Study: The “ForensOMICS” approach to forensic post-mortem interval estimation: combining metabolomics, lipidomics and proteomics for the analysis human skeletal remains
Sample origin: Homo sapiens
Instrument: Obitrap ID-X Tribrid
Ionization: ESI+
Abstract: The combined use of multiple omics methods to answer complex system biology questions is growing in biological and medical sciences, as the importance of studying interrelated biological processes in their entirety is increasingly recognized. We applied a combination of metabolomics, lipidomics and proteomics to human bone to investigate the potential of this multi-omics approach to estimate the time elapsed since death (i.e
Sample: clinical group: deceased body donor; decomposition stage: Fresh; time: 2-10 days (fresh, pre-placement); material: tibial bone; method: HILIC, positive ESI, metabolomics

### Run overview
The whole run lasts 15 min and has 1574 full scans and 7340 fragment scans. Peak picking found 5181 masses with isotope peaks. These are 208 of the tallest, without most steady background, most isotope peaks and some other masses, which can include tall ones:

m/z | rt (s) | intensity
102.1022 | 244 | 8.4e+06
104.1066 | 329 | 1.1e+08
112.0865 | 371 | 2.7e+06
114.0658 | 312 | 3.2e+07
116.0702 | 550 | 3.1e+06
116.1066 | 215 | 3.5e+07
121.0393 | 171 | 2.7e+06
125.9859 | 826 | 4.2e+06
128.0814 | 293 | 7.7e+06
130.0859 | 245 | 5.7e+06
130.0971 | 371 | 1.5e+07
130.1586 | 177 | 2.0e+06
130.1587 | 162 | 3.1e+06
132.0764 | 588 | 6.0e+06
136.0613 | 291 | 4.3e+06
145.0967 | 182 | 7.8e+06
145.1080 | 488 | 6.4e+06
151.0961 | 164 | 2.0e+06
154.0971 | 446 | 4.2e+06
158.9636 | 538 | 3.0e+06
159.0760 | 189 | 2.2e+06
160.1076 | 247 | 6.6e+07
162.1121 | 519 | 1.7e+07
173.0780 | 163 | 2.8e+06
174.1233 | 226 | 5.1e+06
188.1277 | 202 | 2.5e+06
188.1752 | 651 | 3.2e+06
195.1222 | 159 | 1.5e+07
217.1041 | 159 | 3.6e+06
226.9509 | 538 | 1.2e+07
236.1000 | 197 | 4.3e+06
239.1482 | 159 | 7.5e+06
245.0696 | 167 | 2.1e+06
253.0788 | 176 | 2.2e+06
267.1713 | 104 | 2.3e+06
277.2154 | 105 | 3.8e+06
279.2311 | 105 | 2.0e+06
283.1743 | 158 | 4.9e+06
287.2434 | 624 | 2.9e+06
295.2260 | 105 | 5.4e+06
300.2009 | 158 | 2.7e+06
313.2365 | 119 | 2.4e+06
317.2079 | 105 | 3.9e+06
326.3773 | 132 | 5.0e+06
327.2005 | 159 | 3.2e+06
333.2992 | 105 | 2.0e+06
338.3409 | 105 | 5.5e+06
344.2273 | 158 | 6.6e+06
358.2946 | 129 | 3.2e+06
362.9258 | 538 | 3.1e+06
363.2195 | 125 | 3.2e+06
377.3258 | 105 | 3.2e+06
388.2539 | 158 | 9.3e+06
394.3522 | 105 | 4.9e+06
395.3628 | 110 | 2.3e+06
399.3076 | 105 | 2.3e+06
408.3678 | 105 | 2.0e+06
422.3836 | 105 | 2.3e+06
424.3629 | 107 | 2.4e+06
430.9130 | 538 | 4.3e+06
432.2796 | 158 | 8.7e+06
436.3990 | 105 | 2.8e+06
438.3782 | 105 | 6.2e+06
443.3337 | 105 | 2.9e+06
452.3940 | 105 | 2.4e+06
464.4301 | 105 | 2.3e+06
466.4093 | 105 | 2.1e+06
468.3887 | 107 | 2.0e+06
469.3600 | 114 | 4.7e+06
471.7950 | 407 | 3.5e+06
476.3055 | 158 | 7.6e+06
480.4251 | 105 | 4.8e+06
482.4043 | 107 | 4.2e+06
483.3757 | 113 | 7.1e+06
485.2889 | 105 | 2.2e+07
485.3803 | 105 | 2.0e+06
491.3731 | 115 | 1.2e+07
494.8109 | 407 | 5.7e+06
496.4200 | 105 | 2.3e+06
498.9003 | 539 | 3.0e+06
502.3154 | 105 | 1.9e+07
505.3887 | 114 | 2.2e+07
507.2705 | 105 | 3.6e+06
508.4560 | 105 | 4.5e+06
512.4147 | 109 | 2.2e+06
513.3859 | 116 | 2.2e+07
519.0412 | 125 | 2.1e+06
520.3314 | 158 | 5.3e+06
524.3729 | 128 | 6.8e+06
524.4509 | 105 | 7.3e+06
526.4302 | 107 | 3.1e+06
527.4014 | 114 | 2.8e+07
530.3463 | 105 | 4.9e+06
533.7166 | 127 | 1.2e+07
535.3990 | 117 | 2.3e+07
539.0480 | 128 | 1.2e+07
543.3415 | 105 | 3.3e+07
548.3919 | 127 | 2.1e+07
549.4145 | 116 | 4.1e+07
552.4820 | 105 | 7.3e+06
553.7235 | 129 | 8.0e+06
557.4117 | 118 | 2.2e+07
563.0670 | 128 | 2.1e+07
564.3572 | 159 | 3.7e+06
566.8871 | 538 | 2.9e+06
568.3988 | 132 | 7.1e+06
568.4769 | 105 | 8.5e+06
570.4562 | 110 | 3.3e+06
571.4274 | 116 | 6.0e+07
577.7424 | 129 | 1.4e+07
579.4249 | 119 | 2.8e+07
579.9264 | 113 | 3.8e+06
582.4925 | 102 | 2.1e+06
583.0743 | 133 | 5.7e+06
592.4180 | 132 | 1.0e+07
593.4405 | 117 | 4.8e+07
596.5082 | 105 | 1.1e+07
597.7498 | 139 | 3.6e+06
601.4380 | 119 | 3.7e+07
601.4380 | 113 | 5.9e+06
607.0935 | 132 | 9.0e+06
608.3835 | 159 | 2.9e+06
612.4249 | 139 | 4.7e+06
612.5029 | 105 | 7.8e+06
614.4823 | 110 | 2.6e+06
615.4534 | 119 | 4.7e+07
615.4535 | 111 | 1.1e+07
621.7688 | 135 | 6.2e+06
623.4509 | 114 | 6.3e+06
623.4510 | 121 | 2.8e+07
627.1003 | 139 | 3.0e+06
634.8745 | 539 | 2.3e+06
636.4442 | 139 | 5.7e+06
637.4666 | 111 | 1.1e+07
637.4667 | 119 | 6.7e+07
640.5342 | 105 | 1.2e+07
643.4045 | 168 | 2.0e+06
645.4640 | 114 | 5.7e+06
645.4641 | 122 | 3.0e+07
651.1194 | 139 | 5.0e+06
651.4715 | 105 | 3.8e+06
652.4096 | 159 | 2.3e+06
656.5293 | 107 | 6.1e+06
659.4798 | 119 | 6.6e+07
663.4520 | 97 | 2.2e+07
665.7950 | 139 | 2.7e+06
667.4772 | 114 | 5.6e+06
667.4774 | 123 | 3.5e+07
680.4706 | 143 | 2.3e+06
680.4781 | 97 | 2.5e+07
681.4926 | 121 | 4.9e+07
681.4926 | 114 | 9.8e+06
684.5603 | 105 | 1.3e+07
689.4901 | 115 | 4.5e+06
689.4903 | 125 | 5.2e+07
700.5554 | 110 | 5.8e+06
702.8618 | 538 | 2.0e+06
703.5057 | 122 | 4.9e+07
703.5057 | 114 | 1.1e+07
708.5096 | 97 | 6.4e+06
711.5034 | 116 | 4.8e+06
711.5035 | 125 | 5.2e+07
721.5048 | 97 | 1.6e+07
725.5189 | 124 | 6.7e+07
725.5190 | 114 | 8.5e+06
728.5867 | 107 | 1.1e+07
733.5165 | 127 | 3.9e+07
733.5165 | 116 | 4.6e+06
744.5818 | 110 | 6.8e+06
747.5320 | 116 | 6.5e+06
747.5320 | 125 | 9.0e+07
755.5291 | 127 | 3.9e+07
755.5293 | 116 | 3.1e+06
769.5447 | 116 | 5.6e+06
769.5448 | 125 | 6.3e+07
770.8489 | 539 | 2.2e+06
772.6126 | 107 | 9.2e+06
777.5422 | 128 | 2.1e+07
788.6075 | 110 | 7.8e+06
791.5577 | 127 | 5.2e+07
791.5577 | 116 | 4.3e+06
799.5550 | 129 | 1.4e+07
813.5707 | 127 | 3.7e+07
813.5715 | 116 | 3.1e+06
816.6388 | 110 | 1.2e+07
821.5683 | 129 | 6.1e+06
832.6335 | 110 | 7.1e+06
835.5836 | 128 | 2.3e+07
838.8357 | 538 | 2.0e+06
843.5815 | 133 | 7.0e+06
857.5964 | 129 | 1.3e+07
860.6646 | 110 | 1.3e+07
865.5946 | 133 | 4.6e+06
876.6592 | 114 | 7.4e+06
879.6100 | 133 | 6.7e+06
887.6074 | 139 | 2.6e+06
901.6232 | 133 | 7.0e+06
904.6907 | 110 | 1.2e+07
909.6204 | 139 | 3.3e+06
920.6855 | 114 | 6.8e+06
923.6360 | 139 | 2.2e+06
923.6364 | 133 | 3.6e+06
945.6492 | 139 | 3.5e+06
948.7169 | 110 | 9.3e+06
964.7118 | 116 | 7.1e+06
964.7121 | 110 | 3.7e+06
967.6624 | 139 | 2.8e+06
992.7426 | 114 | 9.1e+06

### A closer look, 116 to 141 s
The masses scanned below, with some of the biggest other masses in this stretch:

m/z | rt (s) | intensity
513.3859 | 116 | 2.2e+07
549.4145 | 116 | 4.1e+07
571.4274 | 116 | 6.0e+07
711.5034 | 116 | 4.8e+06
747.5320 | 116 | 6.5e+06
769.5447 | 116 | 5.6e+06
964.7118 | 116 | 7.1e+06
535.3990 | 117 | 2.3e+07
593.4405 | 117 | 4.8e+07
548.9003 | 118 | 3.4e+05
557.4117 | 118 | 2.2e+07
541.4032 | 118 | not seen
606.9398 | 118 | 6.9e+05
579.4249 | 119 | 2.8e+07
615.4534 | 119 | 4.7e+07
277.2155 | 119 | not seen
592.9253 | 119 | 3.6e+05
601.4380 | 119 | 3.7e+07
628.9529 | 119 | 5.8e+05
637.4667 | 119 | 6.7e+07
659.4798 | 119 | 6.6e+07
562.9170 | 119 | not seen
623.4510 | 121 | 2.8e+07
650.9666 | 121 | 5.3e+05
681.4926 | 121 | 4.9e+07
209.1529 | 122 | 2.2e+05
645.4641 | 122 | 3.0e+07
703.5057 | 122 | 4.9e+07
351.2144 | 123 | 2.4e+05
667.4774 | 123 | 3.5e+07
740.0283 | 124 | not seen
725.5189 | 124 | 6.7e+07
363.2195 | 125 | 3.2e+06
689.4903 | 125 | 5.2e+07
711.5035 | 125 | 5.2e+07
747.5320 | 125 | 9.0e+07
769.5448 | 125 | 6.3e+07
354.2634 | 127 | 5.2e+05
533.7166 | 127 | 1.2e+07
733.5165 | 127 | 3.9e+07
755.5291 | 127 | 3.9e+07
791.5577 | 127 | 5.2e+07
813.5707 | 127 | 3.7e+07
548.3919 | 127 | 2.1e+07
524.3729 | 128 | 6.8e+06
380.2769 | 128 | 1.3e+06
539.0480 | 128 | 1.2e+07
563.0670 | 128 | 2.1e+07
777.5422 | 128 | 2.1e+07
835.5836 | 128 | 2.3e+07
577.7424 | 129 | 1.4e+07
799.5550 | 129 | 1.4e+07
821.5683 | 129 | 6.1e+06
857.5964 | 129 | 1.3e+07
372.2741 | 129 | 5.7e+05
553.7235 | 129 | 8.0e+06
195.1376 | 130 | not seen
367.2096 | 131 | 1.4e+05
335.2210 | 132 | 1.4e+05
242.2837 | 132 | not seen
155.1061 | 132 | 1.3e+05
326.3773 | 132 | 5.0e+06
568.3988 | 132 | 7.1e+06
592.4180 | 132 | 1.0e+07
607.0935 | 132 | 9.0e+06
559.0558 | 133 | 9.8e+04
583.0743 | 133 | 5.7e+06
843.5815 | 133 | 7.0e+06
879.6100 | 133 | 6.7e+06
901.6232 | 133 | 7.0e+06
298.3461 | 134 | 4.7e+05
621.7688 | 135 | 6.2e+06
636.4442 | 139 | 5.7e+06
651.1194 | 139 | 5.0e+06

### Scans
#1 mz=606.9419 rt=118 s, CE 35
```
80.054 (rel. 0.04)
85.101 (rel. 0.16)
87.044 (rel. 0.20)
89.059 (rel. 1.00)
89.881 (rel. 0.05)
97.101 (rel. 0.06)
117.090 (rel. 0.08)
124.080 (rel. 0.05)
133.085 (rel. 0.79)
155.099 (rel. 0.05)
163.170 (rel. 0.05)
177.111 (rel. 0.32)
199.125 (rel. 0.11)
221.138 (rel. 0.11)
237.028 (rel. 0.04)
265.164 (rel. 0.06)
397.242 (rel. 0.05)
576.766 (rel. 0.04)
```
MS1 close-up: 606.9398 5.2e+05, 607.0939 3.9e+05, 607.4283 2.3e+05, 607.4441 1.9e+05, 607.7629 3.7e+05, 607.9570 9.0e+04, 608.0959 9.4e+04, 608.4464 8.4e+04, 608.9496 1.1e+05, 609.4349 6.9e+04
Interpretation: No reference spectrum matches. No formula scored well. The spectrum may be mixed.

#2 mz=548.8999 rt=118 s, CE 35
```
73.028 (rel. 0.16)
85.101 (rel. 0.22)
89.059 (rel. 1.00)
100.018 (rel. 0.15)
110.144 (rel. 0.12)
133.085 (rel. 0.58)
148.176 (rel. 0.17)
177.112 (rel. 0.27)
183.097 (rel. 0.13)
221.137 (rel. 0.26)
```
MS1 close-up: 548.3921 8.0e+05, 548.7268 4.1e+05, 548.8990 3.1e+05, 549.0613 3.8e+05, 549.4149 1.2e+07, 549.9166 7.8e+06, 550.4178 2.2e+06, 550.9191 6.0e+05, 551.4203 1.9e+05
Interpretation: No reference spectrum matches. No formula scored well. The spectrum may be mixed.

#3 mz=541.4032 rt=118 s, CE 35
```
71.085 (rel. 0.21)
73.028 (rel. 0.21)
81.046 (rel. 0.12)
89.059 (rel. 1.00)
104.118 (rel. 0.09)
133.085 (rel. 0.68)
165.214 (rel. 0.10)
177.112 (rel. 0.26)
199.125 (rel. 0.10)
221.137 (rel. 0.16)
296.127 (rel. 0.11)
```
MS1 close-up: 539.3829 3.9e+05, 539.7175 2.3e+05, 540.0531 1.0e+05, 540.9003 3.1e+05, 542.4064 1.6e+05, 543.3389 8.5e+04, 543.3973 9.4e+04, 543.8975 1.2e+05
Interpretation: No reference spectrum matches. No formula scored well.

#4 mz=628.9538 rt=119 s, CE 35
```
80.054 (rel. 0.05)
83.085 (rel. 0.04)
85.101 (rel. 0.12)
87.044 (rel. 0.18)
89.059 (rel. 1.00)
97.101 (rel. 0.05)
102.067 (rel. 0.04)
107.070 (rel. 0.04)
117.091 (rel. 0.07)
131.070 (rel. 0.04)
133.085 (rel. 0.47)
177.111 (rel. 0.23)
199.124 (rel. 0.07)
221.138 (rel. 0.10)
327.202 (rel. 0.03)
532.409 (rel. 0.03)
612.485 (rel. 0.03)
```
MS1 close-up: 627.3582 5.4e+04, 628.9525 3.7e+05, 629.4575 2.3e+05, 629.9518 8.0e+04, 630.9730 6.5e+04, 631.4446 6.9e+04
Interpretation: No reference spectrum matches. No formula scored well.

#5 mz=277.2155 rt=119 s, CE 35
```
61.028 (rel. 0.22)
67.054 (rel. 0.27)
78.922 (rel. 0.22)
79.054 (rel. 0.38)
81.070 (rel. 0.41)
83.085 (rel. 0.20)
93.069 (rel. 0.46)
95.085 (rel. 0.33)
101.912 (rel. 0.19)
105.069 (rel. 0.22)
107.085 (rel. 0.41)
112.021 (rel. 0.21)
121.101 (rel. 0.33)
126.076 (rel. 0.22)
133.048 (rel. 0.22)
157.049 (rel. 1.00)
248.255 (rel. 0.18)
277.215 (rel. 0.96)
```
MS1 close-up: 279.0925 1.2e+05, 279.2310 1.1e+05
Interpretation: The ion is C18H29O2+.
Assigned peaks: 61.028 C2H5O2+ | 67.054 C5H7+ | 79.054 C6H7+ | 81.070 C6H9+ | 83.085 C6H11+ | 93.069 C7H9+ | 95.085 C7H11+ | 105.069 C8H9+ | 107.085 C8H11+ | 121.101 C9H13+ | 277.215 C18H29O2+ (precursor)

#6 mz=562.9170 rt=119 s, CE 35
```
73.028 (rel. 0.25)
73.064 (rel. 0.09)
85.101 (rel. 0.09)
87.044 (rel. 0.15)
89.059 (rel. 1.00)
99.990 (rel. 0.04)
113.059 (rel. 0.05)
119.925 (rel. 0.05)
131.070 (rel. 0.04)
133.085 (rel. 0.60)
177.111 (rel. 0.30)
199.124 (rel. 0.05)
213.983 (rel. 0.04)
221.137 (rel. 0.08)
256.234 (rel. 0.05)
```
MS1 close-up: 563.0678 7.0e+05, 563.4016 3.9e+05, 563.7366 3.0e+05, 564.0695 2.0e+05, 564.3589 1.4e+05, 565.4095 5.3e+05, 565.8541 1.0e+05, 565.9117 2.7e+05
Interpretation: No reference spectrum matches. No formula scored well.

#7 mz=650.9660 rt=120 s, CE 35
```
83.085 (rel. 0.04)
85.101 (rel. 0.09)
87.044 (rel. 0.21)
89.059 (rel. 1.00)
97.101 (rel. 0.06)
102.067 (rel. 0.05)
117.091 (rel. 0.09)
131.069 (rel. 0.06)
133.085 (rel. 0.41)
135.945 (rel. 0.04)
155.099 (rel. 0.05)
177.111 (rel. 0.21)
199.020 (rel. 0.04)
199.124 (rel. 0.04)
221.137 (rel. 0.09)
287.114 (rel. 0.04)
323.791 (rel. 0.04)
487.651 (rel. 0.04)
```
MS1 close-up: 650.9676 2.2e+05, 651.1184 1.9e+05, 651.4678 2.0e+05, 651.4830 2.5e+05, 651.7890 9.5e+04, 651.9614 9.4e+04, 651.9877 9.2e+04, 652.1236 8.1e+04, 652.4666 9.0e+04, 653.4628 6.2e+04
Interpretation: Reads as multiply charged ion. This ion alone may not settle the call. The spectrum may be mixed.

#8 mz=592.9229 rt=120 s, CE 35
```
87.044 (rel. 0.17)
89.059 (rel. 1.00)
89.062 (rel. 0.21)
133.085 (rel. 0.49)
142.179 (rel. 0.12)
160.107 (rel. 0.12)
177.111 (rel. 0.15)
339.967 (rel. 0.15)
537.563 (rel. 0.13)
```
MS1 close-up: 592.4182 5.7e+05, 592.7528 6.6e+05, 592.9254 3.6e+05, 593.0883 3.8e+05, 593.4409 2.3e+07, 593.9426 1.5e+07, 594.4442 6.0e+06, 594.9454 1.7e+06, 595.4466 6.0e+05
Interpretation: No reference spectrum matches. No formula scored well. The spectrum may be mixed.

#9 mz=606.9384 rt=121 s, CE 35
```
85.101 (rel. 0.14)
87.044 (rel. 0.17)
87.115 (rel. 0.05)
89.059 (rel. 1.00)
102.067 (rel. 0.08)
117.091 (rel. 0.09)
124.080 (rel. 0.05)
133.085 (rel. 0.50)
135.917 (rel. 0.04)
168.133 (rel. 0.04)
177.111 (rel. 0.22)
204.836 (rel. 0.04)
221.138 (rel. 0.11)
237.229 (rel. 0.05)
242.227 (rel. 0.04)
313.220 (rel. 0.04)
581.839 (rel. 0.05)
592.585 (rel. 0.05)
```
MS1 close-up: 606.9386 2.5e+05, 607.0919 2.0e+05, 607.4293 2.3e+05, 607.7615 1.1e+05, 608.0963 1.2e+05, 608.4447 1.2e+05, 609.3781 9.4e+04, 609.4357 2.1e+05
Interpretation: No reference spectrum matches. No formula scored well. The spectrum may be mixed.

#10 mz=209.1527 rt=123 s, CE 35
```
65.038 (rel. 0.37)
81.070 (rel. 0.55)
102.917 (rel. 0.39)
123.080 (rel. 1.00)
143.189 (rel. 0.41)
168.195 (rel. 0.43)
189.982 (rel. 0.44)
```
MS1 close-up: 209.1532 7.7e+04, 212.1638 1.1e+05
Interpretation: Tentative composition C13H21O2+.
Assigned peaks: 65.038 C5H5+ | 81.070 C6H9+ | 123.080 C8H11O+

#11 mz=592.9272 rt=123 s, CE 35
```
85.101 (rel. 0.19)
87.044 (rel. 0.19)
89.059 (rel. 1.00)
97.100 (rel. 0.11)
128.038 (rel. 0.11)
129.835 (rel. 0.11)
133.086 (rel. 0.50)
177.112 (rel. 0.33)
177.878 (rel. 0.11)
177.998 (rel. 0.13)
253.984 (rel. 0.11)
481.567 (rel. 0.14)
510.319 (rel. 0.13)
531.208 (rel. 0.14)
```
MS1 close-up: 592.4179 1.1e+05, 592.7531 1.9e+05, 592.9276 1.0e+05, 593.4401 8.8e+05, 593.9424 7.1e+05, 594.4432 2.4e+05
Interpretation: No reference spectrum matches. No formula scored well. The spectrum may be mixed.

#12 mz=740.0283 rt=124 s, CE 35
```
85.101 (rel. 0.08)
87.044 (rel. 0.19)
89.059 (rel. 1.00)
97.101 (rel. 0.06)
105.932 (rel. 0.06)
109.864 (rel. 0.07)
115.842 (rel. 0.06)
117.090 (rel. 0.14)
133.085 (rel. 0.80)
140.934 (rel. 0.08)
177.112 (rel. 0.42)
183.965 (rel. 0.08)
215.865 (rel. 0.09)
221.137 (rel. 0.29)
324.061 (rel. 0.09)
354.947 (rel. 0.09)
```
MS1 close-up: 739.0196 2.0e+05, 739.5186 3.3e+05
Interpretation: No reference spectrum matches. No formula scored well.

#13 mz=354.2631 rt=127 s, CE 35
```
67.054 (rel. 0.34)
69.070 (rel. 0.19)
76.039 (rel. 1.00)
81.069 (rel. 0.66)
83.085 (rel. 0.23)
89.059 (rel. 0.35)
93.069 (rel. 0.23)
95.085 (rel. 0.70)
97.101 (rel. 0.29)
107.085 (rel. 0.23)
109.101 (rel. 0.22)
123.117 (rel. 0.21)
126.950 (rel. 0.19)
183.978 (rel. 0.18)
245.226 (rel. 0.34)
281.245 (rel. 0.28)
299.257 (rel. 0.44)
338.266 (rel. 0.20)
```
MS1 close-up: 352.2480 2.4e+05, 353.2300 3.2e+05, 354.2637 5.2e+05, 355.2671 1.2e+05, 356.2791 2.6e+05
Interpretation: Probably FA 18:2;O amide of glycine, C20H35NO4, as [M+H]+.
Assigned peaks: 67.054 C5H7+ | 69.070 C5H9+ | 76.039 C2H6NO2+ | 81.069 C6H9+ | 83.085 C6H11+ | 93.069 C7H9+ | 95.085 C7H11+ | 97.101 C7H13+ | 107.085 C8H11+ | 109.101 C8H13+ | 123.117 C9H15+ | 245.226 C18H29+ | 299.257 C18H35O3+

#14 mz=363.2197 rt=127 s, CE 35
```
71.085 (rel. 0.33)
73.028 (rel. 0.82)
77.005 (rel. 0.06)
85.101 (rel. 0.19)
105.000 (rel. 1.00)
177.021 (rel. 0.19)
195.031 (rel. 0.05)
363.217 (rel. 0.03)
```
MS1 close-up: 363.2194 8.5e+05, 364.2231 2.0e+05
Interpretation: Tentative composition C18H35O5S+.
Assigned peaks: 71.085 C5H11+ | 73.028 C3H5O2+ | 77.005 C2H5OS+ | 85.101 C6H13+ | 105.000 C3H5O2S+ | 177.021 C6H9O4S+ | 195.031 C6H11O5S+ | 363.217 C18H35O5S+ (precursor)
Possible structures for C18H34O5S [M+H]+ (probability): CCCCCCCCCCCCOC(=O)CCS(=O)CCC(=O)O (in silico) (0.17) | other (0.83)

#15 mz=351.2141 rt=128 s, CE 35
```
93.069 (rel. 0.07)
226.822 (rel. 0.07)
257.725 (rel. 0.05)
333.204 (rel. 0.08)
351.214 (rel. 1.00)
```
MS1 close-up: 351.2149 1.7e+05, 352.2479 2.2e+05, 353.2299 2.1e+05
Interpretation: The ion is C20H31O5+. A better scan would help confirm this.
Assigned peaks: 93.069 C7H9+ | 333.204 C20H29O4+ | 351.214 C20H31O5+ (precursor)

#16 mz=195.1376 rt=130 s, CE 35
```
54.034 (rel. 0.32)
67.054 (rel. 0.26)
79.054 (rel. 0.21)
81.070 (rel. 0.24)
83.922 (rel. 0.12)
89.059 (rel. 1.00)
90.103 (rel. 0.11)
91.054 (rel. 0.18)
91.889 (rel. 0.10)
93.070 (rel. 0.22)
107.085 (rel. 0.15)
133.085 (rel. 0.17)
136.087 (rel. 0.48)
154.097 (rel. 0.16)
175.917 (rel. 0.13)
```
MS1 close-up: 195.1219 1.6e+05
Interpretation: Likely formula C12H18O2 ([M+H]+, ion C12H19O2+).
Assigned peaks: 67.054 C5H7+ | 79.054 C6H7+ | 81.070 C6H9+ | 91.054 C7H7+ | 93.070 C7H9+ | 107.085 C8H11+

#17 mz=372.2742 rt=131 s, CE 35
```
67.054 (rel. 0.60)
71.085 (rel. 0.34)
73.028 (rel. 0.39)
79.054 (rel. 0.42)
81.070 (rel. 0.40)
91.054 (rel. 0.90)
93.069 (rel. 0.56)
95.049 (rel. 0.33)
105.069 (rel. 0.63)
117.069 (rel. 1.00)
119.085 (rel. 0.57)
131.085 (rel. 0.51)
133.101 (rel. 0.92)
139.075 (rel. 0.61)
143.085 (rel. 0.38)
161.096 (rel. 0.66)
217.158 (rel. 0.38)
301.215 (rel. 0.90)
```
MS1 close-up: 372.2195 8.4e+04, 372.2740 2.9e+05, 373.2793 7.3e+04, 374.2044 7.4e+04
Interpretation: Likely formula C20H34O5 ([M+NH4]+, ion C20H38NO5+).
Assigned peaks: 67.054 C5H7+ | 71.085 C5H11+ | 73.028 C3H5O2+ | 79.054 C6H7+ | 81.070 C6H9+ | 91.054 C7H7+ | 93.069 C7H9+ | 95.049 C6H7O+ | 105.069 C8H9+ | 117.069 C9H9+ | 119.085 C9H11+ | 131.085 C10H11+ | 133.101 C10H13+ | 139.075 C8H11O2+ | 143.085 C11H11+ | 161.096 C11H13O+ | 301.215 C20H29O2+
Possible structures for C20H34O5 [M+NH4]+ (probability): 13,14-dihydro-15-keto-PGF2alpha (LMFA03010027), CCCCCC(=O)CCC1C(O)CC(O)C1CC=CCCCC(=O)O (0.35) | other (0.65)

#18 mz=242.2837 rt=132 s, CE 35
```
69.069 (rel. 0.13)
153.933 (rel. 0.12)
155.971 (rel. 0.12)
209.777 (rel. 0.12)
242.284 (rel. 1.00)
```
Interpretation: The ion is C16H36N+.

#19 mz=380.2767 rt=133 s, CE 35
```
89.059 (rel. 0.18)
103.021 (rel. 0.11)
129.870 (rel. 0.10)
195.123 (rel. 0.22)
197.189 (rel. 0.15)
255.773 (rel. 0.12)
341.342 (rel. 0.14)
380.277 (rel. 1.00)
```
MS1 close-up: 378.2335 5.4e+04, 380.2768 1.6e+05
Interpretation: Tentatively 2-(12-hydroxyoctadecanoylamino)acetic acid, CCCCCCC(O)CCCCCCCCCCC(=O)NCC(=O)O or a related isomer (C20H39NO4, [M+Na]+). This ion alone may not settle the call.
Assigned peaks: 197.189 C13H25O+ | 380.277 C20H39NNaO4+ (precursor)

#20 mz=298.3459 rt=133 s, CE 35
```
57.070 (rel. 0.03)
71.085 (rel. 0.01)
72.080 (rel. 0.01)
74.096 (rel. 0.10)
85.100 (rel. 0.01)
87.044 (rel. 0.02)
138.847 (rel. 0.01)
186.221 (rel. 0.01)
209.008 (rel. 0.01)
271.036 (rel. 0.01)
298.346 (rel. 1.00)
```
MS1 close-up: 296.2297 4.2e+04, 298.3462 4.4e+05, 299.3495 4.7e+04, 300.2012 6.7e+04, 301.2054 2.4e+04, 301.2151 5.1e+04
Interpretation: The ion is C20H44N+.
Assigned peaks: 57.070 C4H9+ | 71.085 C5H11+ | 72.080 C4H10N+ | 74.096 C4H12N+ | 85.100 C6H13+ | 186.221 C12H28N+ | 298.346 C20H44N+ (precursor)

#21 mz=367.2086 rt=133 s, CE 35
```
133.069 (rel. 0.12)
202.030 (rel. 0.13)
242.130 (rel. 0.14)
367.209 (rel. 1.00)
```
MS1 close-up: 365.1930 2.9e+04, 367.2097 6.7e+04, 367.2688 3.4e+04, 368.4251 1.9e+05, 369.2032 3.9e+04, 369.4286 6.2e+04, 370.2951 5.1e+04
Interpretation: Tentative composition C18H32NaO6+. A better scan would help confirm this.

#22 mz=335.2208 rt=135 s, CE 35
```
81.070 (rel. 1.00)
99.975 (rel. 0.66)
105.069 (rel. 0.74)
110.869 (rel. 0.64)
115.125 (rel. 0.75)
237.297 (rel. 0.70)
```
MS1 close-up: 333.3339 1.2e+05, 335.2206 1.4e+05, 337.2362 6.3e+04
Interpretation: The ion is C20H31O4+. Some main peaks are unassigned, so the spectrum may be mixed.

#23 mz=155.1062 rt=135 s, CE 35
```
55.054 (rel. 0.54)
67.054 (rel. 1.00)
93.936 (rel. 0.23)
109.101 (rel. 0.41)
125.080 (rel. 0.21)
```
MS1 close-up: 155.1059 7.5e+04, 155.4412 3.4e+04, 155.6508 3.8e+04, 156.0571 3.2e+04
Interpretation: The ion is C9H15O2+.
Assigned peaks: 55.054 C4H7+ | 67.054 C5H7+ | 109.101 C8H13+
Possible structures for C9H16O3 [M+H-H2O]+ (probability): Hexacyclonate, O=C(O)CC1(CO)CCCCC1 (0.28) | other (0.72)

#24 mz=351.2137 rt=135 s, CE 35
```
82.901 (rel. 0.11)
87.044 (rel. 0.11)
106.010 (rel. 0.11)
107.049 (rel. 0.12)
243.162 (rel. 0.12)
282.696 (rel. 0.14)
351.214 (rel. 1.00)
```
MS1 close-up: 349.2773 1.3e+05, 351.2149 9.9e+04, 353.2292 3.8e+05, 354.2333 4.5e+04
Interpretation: The ion is C18H32NaO5+. This ion alone may not settle the call.

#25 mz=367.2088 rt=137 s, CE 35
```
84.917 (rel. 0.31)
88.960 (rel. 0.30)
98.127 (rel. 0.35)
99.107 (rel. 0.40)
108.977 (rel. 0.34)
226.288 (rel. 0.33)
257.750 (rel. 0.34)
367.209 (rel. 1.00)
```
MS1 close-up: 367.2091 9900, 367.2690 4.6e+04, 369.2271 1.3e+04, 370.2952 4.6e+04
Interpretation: Tentative composition C18H32NaO6+. A better scan would help confirm this. Some main peaks are unassigned, so the spectrum may be mixed. The spectrum may be mixed.

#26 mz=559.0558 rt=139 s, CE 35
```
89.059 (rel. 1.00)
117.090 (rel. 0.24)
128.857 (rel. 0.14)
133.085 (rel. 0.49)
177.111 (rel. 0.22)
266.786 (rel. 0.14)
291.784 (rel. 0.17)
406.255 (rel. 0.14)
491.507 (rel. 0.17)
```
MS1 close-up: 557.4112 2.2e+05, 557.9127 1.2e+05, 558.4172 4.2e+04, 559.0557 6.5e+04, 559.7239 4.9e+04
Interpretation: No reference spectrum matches. Ranked ion formulas (unconfirmed): C21H19O18+, score 0.66.

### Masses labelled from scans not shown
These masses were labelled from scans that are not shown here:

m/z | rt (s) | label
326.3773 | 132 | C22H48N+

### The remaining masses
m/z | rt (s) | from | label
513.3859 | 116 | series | probably an ethoxylated polymer, one of a series 44.026 Da apart in neutral mass
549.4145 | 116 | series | probably an ethoxylated polymer, one of a series 44.026 Da apart in neutral mass
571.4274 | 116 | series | probably an ethoxylated polymer, one of a series 44.026 Da apart in neutral mass
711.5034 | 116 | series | probably an ethoxylated polymer, one of a series 44.026 Da apart in neutral mass
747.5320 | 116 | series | probably an ethoxylated polymer, one of a series 44.026 Da apart in neutral mass
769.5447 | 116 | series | probably an ethoxylated polymer, one of a series 44.026 Da apart in neutral mass
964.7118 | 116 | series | probably an ethoxylated polymer, one of a series 44.026 Da apart in neutral mass
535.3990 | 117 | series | probably an ethoxylated polymer, one of a series 44.026 Da apart in neutral mass
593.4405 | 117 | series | probably an ethoxylated polymer, one of a series 44.026 Da apart in neutral mass
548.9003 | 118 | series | probably an ethoxylated polymer, one of a series 44.026 Da apart in neutral mass
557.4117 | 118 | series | probably an ethoxylated polymer, one of a series 44.026 Da apart in neutral mass
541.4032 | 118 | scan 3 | no label
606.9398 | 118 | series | probably an ethoxylated polymer, one of a series 44.026 Da apart in neutral mass
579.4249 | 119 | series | probably an ethoxylated polymer, one of a series 44.026 Da apart in neutral mass
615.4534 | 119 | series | probably an ethoxylated polymer, one of a series 44.026 Da apart in neutral mass
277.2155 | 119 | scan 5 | C18H29O2+ (not in the survey scan, so doubtful)
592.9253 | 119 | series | probably an ethoxylated polymer, one of a series 44.026 Da apart in neutral mass
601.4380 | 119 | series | probably an ethoxylated polymer, one of a series 44.026 Da apart in neutral mass
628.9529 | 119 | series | probably an ethoxylated polymer, one of a series 44.026 Da apart in neutral mass
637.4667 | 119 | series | probably an ethoxylated polymer, one of a series 44.026 Da apart in neutral mass
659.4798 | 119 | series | probably an ethoxylated polymer, one of a series 44.026 Da apart in neutral mass
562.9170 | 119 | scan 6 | no label
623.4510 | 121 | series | probably an ethoxylated polymer, one of a series 44.026 Da apart in neutral mass
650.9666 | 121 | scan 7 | probably a multiply charged ion, in a PEG-type series, so probably a contaminant
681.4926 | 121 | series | probably an ethoxylated polymer, one of a series 44.026 Da apart in neutral mass
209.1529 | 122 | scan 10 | tentatively C13H21O2+
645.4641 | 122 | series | probably an ethoxylated polymer, one of a series 44.026 Da apart in neutral mass
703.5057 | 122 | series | probably an ethoxylated polymer, one of a series 44.026 Da apart in neutral mass
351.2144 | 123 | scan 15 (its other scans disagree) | probably C20H31O5+
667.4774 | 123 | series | probably an ethoxylated polymer, one of a series 44.026 Da apart in neutral mass
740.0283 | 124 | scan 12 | no label
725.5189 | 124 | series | probably an ethoxylated polymer, one of a series 44.026 Da apart in neutral mass
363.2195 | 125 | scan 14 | tentatively C18H35O5S+
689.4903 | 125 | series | probably an ethoxylated polymer, one of a series 44.026 Da apart in neutral mass
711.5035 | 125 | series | probably an ethoxylated polymer, one of a series 44.026 Da apart in neutral mass
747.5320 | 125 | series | probably an ethoxylated polymer, one of a series 44.026 Da apart in neutral mass
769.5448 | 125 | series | probably an ethoxylated polymer, one of a series 44.026 Da apart in neutral mass
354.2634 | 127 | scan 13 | likely FA 18:2;O amide of glycine, C20H35NO4 [M+H]+
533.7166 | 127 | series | probably an ethoxylated polymer, one of a series 44.026 Da apart in neutral mass
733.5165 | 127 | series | probably an ethoxylated polymer, one of a series 44.026 Da apart in neutral mass
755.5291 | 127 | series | probably an ethoxylated polymer, one of a series 44.026 Da apart in neutral mass
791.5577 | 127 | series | probably an ethoxylated polymer, one of a series 44.026 Da apart in neutral mass
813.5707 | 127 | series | probably an ethoxylated polymer, one of a series 44.026 Da apart in neutral mass
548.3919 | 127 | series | probably an ethoxylated polymer, one of a series 44.026 Da apart in neutral mass
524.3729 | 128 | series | probably an ethoxylated polymer, one of a series 44.026 Da apart in neutral mass
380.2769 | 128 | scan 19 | tentatively 2-(12-hydroxyoctadecanoylamino)acetic acid or an isomer, C20H39NO4 [M+Na]+
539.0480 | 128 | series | probably an ethoxylated polymer, one of a series 44.026 Da apart in neutral mass
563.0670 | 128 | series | probably an ethoxylated polymer, one of a series 44.026 Da apart in neutral mass
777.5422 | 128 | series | probably an ethoxylated polymer, one of a series 44.026 Da apart in neutral mass
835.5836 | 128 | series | probably an ethoxylated polymer, one of a series 44.026 Da apart in neutral mass
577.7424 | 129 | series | probably an ethoxylated polymer, one of a series 44.026 Da apart in neutral mass
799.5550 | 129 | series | probably an ethoxylated polymer, one of a series 44.026 Da apart in neutral mass
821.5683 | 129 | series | probably an ethoxylated polymer, one of a series 44.026 Da apart in neutral mass
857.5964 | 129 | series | probably an ethoxylated polymer, one of a series 44.026 Da apart in neutral mass
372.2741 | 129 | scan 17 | probably C20H34O5 [M+NH4]+
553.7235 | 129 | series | probably an ethoxylated polymer, one of a series 44.026 Da apart in neutral mass
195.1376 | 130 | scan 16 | probably C12H18O2 [M+H]+ (not in the survey scan, so doubtful)
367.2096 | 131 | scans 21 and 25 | tentatively C18H32NaO6+
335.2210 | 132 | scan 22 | probably C20H31O4+ (the spectrum may be mixed)
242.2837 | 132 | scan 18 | probably C16H36N+ (not in the survey scan, so doubtful)
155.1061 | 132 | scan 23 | C9H15O2+
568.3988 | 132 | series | probably an ethoxylated polymer, one of a series 44.026 Da apart in neutral mass
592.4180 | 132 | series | probably an ethoxylated polymer, one of a series 44.026 Da apart in neutral mass
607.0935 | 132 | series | probably an ethoxylated polymer, one of a series 44.026 Da apart in neutral mass
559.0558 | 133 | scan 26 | no label
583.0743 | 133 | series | probably an ethoxylated polymer, one of a series 44.026 Da apart in neutral mass
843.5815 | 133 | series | probably an ethoxylated polymer, one of a series 44.026 Da apart in neutral mass
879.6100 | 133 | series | probably an ethoxylated polymer, one of a series 44.026 Da apart in neutral mass
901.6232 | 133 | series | probably an ethoxylated polymer, one of a series 44.026 Da apart in neutral mass
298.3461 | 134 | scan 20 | C20H44N+
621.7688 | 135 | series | probably an ethoxylated polymer, one of a series 44.026 Da apart in neutral mass
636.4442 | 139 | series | probably an ethoxylated polymer, one of a series 44.026 Da apart in neutral mass
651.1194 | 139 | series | probably an ethoxylated polymer, one of a series 44.026 Da apart in neutral mass